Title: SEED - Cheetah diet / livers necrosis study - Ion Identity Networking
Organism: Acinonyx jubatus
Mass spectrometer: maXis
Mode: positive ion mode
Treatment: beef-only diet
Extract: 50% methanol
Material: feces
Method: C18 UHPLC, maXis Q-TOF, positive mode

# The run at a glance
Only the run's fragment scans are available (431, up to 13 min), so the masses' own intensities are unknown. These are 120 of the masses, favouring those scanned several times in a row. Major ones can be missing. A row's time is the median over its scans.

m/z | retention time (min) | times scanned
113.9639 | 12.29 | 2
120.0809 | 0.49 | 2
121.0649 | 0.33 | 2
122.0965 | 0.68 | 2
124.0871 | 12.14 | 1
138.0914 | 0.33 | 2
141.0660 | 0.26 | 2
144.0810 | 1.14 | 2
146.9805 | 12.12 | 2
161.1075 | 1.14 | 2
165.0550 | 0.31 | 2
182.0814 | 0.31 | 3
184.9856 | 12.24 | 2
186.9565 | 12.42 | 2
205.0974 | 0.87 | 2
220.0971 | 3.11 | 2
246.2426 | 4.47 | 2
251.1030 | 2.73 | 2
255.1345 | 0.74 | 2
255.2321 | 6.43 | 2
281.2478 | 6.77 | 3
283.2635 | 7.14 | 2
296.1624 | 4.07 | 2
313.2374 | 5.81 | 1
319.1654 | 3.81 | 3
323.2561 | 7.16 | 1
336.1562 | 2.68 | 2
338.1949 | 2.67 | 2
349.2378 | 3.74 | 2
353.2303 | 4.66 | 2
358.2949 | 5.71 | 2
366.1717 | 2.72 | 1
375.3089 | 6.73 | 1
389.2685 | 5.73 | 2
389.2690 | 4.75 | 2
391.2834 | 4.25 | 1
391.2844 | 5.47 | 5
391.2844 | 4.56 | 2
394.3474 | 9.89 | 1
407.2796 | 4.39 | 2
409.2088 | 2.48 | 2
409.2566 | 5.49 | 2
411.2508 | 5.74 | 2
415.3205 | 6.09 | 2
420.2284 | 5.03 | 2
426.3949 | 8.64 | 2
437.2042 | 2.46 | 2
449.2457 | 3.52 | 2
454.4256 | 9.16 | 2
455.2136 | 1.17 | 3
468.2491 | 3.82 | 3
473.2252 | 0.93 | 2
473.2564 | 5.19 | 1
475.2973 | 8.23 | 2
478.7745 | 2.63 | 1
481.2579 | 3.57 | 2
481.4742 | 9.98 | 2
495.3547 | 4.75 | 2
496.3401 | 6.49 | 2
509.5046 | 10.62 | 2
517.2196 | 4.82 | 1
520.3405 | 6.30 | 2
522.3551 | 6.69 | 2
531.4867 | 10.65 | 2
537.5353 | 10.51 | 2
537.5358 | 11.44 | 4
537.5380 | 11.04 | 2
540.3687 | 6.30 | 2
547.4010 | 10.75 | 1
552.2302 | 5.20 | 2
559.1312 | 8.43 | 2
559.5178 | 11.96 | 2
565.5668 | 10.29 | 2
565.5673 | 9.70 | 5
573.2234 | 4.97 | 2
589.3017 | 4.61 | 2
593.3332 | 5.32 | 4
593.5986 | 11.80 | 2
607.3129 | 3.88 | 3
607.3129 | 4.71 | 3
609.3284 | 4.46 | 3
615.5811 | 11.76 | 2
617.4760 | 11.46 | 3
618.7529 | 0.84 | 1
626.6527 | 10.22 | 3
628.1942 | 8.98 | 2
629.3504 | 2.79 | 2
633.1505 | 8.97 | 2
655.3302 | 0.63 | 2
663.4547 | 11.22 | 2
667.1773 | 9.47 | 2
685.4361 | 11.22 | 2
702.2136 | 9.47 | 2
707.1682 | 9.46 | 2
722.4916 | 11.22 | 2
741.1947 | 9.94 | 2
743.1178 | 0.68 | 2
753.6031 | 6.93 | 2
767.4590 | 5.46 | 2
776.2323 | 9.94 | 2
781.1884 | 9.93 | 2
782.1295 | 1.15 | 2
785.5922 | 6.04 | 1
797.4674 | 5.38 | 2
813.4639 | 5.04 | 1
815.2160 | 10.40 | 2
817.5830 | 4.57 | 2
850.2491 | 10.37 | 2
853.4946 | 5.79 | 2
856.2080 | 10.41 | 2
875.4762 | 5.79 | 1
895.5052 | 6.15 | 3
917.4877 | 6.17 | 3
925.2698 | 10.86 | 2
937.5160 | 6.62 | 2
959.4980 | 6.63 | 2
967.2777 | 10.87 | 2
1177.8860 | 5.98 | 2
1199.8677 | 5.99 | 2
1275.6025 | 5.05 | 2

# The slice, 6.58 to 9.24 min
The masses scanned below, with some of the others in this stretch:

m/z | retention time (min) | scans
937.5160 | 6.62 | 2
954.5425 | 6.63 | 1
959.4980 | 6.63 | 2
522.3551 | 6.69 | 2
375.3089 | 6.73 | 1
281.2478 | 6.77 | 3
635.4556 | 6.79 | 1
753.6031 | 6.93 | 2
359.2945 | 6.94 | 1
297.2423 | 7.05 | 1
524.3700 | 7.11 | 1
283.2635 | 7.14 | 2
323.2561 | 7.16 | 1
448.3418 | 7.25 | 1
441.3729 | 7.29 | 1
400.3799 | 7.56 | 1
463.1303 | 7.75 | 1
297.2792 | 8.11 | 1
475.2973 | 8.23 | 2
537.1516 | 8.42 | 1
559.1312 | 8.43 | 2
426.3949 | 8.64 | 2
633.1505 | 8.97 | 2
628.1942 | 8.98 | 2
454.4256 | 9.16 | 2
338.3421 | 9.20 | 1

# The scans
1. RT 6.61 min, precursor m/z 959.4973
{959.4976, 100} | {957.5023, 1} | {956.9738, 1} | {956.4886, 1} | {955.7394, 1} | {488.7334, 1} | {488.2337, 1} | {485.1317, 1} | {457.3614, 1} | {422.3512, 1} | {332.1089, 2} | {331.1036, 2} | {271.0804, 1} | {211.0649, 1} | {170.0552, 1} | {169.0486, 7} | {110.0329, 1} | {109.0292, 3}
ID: Tentative composition C49H76NaO17+. This scan alone may not settle the call.

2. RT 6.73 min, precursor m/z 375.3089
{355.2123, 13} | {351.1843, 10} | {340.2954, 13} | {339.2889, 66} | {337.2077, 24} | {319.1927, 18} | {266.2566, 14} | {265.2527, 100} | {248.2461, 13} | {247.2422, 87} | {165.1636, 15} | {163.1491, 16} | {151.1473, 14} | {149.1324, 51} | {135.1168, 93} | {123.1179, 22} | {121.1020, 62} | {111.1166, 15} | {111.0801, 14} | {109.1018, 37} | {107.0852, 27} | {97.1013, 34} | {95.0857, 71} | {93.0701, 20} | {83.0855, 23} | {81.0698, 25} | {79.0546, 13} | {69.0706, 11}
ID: Probably MG 18:0;O, C21H42O5, as [M+H]+.
Peak assignments: 69.0706 = C5H9+ | 79.0546 = C6H7+ | 81.0698 = C6H9+ | 83.0855 = C6H11+ | 93.0701 = C7H9+ | 95.0857 = C7H11+ | 97.1013 = C7H13+ | 107.0852 = C8H11+ | 109.1018 = C8H13+ | 111.0801 = C7H11O+ | 111.1166 = C8H15+ | 121.1020 = C9H13+ | 123.1179 = C9H15+ | 135.1168 = C10H15+ | 149.1324 = C11H17+ | 163.1491 = C12H19+ | 165.1636 = C12H21+ | 247.2422 = C18H31+ | 265.2527 = C18H33O+ | 339.2889 = C21H39O3+ loss of 2 H2O

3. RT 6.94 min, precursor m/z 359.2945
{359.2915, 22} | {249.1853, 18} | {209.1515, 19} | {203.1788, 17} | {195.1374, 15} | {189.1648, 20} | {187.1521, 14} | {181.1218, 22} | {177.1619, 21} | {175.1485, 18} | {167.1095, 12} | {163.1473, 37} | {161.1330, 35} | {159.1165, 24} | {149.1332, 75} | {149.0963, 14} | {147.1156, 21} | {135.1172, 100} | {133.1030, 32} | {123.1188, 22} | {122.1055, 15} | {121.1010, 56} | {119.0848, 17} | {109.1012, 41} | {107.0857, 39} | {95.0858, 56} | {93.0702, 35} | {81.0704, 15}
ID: Tentatively Lithocholic acid, CC(CCC(=O)O)C1CCC2C3CCC4CC(O)CCC4(C)C3CCC12C (C24H40O3, [M+H-H2O]+). Likely class: Steroids and steroid derivatives.
Peak assignments: 81.0704 = C6H9+ | 93.0702 = C7H9+ | 95.0858 = C7H11+ | 107.0857 = C8H11+ | 109.1012 = C8H13+ | 119.0848 = C9H11+ | 121.1010 = C9H13+ | 135.1172 = C10H15+ | 149.0963 = C10H13O+ | 149.1332 = C11H17+ | 159.1165 = C12H15+ | 161.1330 = C12H17+ loss of C12H22O2 | 175.1485 = C13H19+ loss of C11H20O2 | 181.1218 = C11H17O2+ loss of C13H22 | 189.1648 = C14H21+ loss of C10H18O2 | 195.1374 = C12H19O2+ loss of C12H20 | 203.1788 = C15H23+ loss of C9H16O2 | 249.1853 = C16H25O2+ loss of C8H14 | 359.2915 = C24H39O2+ (precursor)
Ranked candidates for C24H40O3 [M+H-H2O]+: Lithocholic acid, CC(CCC(=O)O)C1CCC2C3CCC4CC(O)CCC4(C)C3CCC12C 60% | CC(CCC(=O)O)C1CCC2C3CCC4CCCC(O)C4(C)C3CCC12C 4% | 7alpha-Hydroxy-5beta-cholan-24-oic Acid, CC(CCC(=O)O)C1CCC2C3C(O)CC4CCCCC4(C)C3CCC12C 3% | none of these 33%

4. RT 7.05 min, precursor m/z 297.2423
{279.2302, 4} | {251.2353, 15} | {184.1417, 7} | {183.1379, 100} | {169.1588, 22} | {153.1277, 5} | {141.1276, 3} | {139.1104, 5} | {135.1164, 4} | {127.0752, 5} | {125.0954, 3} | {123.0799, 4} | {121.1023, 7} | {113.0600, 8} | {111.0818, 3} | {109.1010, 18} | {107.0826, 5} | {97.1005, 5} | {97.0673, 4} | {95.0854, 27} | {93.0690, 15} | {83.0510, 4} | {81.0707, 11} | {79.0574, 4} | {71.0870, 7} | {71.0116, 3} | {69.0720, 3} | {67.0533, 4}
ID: C18H33O3+; most likely C18H32O3 as [M+H]+. No structure assigned.
Peak assignments: 81.0707 = C6H9+ | 95.0854 = C7H11+ | 97.1005 = C7H13+ | 109.1010 = C8H13+ loss of C10H20O3 | 113.0600 = C6H9O2+ loss of C12H24O | 121.1023 = C9H13+ loss of C9H20O3 | 127.0752 = C7H11O2+ loss of C11H22O | 135.1164 = C10H15+ loss of C8H18O3 | 153.1277 = C10H17O+ loss of C8H16O2 | 169.1588 = C11H21O+ loss of C7H12O2 | 183.1379 = C11H19O2+ loss of C7H14O

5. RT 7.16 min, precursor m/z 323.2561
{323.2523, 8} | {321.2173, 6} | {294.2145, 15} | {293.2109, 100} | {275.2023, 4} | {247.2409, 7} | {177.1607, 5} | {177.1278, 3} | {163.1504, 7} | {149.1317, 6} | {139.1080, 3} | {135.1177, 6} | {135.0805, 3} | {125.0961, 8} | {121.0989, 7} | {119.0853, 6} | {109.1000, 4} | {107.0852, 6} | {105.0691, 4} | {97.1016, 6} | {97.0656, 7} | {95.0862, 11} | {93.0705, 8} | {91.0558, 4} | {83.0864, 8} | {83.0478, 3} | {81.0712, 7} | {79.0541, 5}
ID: Tentative composition C18H36NaO3+. This scan alone may not settle the call.

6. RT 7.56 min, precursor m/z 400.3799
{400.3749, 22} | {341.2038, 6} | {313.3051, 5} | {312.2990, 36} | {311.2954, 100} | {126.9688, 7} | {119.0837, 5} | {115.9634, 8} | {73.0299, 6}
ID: Ion formula C24H50NO3+; adduct and structure open. This scan alone may not settle the call.
Peak assignments: 311.2954 = C20H39O2+ loss of C4H11NO | 400.3749 = C24H50NO3+ (precursor)

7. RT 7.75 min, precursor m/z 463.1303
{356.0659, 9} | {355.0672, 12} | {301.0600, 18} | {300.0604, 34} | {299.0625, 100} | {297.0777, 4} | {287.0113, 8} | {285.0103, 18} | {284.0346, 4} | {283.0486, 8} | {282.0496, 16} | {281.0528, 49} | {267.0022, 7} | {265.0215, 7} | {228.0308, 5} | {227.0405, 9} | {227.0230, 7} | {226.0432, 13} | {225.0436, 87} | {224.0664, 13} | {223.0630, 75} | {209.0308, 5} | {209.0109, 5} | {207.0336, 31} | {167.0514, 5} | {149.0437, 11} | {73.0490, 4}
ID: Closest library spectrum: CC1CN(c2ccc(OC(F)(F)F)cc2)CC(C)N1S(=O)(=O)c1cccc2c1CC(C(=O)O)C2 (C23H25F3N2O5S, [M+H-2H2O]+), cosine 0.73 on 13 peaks; too weak to name it. Formula: undetermined.

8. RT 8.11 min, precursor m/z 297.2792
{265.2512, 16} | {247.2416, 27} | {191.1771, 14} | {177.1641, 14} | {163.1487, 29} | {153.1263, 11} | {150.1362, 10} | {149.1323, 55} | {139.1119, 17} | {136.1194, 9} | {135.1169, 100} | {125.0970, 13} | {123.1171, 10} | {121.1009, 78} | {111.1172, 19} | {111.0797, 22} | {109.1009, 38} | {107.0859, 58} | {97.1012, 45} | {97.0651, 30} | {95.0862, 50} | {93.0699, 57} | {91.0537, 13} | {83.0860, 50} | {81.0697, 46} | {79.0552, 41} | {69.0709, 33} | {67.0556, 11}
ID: C19H37O2+; most likely C19H36O2 as [M+H]+. No structure assigned. Likely class: Fatty Acyls.
Peak assignments: 69.0709 = C5H9+ | 79.0552 = C6H7+ | 81.0697 = C6H9+ | 83.0860 = C6H11+ | 91.0537 = C7H7+ | 93.0699 = C7H9+ | 95.0862 = C7H11+ | 97.0651 = C6H9O+ | 97.1012 = C7H13+ | 107.0859 = C8H11+ | 109.1009 = C8H13+ loss of C11H24O2 | 111.0797 = C7H11O+ loss of C12H26O | 111.1172 = C8H15+ loss of C11H22O2 | 121.1009 = C9H13+ | 123.1171 = C9H15+ loss of C10H22O2 | 125.0970 = C8H13O+ loss of C11H24O | 135.1169 = C10H15+ | 139.1119 = C9H15O+ loss of C10H22O | 149.1323 = C11H17+ | 163.1487 = C12H19+ | 247.2416 = C18H31+

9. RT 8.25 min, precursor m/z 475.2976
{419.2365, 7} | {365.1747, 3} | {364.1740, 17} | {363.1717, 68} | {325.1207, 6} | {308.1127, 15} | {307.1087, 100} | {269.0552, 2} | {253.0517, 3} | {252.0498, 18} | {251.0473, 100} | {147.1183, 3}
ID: C28H44O4P+; most likely C28H43O4P as [M+H]+. No structure assigned. Likely class: Organic phosphoric acids and derivatives.
Peak assignments: 251.0473 = C12H12O4P+ | 307.1087 = C16H20O4P+ loss of C12H24 | 363.1717 = C20H28O4P+ loss of C8H16 | 419.2365 = C24H36O4P+ loss of C4H8

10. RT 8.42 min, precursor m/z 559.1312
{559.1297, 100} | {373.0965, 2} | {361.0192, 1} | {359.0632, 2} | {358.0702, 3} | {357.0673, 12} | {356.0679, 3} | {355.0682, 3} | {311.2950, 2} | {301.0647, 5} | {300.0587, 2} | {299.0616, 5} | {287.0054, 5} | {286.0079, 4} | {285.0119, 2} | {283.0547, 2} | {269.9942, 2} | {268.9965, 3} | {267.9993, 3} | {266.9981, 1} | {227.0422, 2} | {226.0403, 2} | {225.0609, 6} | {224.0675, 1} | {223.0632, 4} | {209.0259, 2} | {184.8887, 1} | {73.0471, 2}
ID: Reads as siloxane background ion. This scan alone may not settle the call.

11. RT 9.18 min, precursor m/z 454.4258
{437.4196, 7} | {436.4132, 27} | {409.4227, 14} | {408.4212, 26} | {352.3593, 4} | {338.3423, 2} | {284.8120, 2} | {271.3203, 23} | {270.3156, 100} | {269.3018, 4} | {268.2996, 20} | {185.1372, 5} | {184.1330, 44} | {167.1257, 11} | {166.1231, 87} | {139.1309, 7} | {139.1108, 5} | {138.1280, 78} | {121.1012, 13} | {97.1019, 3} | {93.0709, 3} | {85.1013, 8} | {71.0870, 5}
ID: Tentatively 10-(octadecylamino)-10-oxodecanoic acid, CCCCCCCCCCCCCCCCCCNC(=O)CCCCCCCCC(=O)O or a related isomer (C28H55NO3, [M+H]+). Likely class: Fatty Acyls.
Peak assignments: 85.1013 = C6H13+ | 121.1012 = C9H13+ | 138.1280 = C9H16N+ | 166.1231 = C10H16NO+ | 184.1330 = C10H18NO2+ | 268.2996 = C18H38N+ loss of C10H18O3 | 270.3156 = C18H40N+ loss of C10H16O3 | 408.4212 = C27H54NO+ loss of CH2O2

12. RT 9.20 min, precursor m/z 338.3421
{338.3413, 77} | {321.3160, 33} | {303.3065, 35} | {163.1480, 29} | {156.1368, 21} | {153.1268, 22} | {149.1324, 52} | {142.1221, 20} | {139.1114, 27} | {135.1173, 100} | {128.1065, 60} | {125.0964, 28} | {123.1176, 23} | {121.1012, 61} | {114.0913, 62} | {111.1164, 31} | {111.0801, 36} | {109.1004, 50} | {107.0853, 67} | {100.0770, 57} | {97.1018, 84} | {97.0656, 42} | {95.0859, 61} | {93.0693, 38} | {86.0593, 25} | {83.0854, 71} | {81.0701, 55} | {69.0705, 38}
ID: C22H44NO+; most likely C22H43NO as [M+H]+. No structure assigned. Likely class: Fatty Acyls.
Peak assignments: 69.0705 = C5H9+ | 81.0701 = C6H9+ | 83.0854 = C6H11+ | 86.0593 = C4H8NO+ | 93.0693 = C7H9+ | 95.0859 = C7H11+ | 97.0656 = C6H9O+ | 97.1018 = C7H13+ | 107.0853 = C8H11+ | 109.1004 = C8H13+ | 111.0801 = C7H11O+ | 111.1164 = C8H15+ | 114.0913 = C6H12NO+ | 121.1012 = C9H13+ | 123.1176 = C9H15+ | 125.0964 = C8H13O+ | 128.1065 = C7H14NO+ | 135.1173 = C10H15+ | 139.1114 = C9H15O+ loss of C13H29N | 142.1221 = C8H16NO+ loss of C14H28 | 149.1324 = C11H17+ | 153.1268 = C10H17O+ loss of C12H27N | 163.1480 = C12H19+ | 321.3160 = C22H41O+ loss of NH3 | 338.3413 = C22H44NO+ (precursor)

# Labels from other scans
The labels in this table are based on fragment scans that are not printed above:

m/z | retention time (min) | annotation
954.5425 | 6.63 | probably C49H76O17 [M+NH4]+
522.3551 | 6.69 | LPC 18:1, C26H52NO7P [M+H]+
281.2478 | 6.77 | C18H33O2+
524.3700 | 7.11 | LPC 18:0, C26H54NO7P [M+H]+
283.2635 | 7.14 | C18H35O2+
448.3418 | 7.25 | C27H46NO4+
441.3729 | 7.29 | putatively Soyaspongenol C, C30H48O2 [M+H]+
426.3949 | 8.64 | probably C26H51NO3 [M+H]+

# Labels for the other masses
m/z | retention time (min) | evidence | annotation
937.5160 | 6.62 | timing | probably [M+H]+ of the molecule that gives 954.5425 (C49H76O17)
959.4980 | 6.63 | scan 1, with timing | probably [M+Na]+ of the molecule that gives 954.5425 (C49H76O17)
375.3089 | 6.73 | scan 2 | likely MG 18:0;O, C21H42O5 [M+H]+
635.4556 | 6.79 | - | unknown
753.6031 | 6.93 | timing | probably [2M+H]+ of the molecule that gives 359.2945 (tentatively Lithocholic acid)
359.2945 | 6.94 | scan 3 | tentatively Lithocholic acid, C24H40O3 [M+H-H2O]+
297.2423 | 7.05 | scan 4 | probably C18H32O3 [M+H]+
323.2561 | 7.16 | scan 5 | tentatively C18H36NaO3+
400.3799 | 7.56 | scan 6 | probably C24H50NO3+
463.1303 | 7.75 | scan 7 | unknown
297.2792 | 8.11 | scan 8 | probably C19H36O2 [M+H]+
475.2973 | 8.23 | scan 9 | probably C28H43O4P [M+H]+
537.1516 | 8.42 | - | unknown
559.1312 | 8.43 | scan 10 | probably a siloxane background ion
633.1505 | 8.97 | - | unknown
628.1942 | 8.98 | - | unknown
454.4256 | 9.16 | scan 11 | tentatively 10-(octadecylamino)-10-oxodecanoic acid or an isomer, C28H55NO3 [M+H]+, usually a lab contaminant
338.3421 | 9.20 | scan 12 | probably C22H43NO [M+H]+

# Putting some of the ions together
- At 6.63 min, 3 masses probably come from one molecule, C49H76O17: 954.5425 [M+NH4]+, 937.5160 [M+H]+ and 959.4980 [M+Na]+.
- At 6.94 min, 2 masses probably come from one molecule, tentatively Lithocholic acid (C24H40O3): 359.2945 [M+H-H2O]+ and 753.6031 [2M+H]+.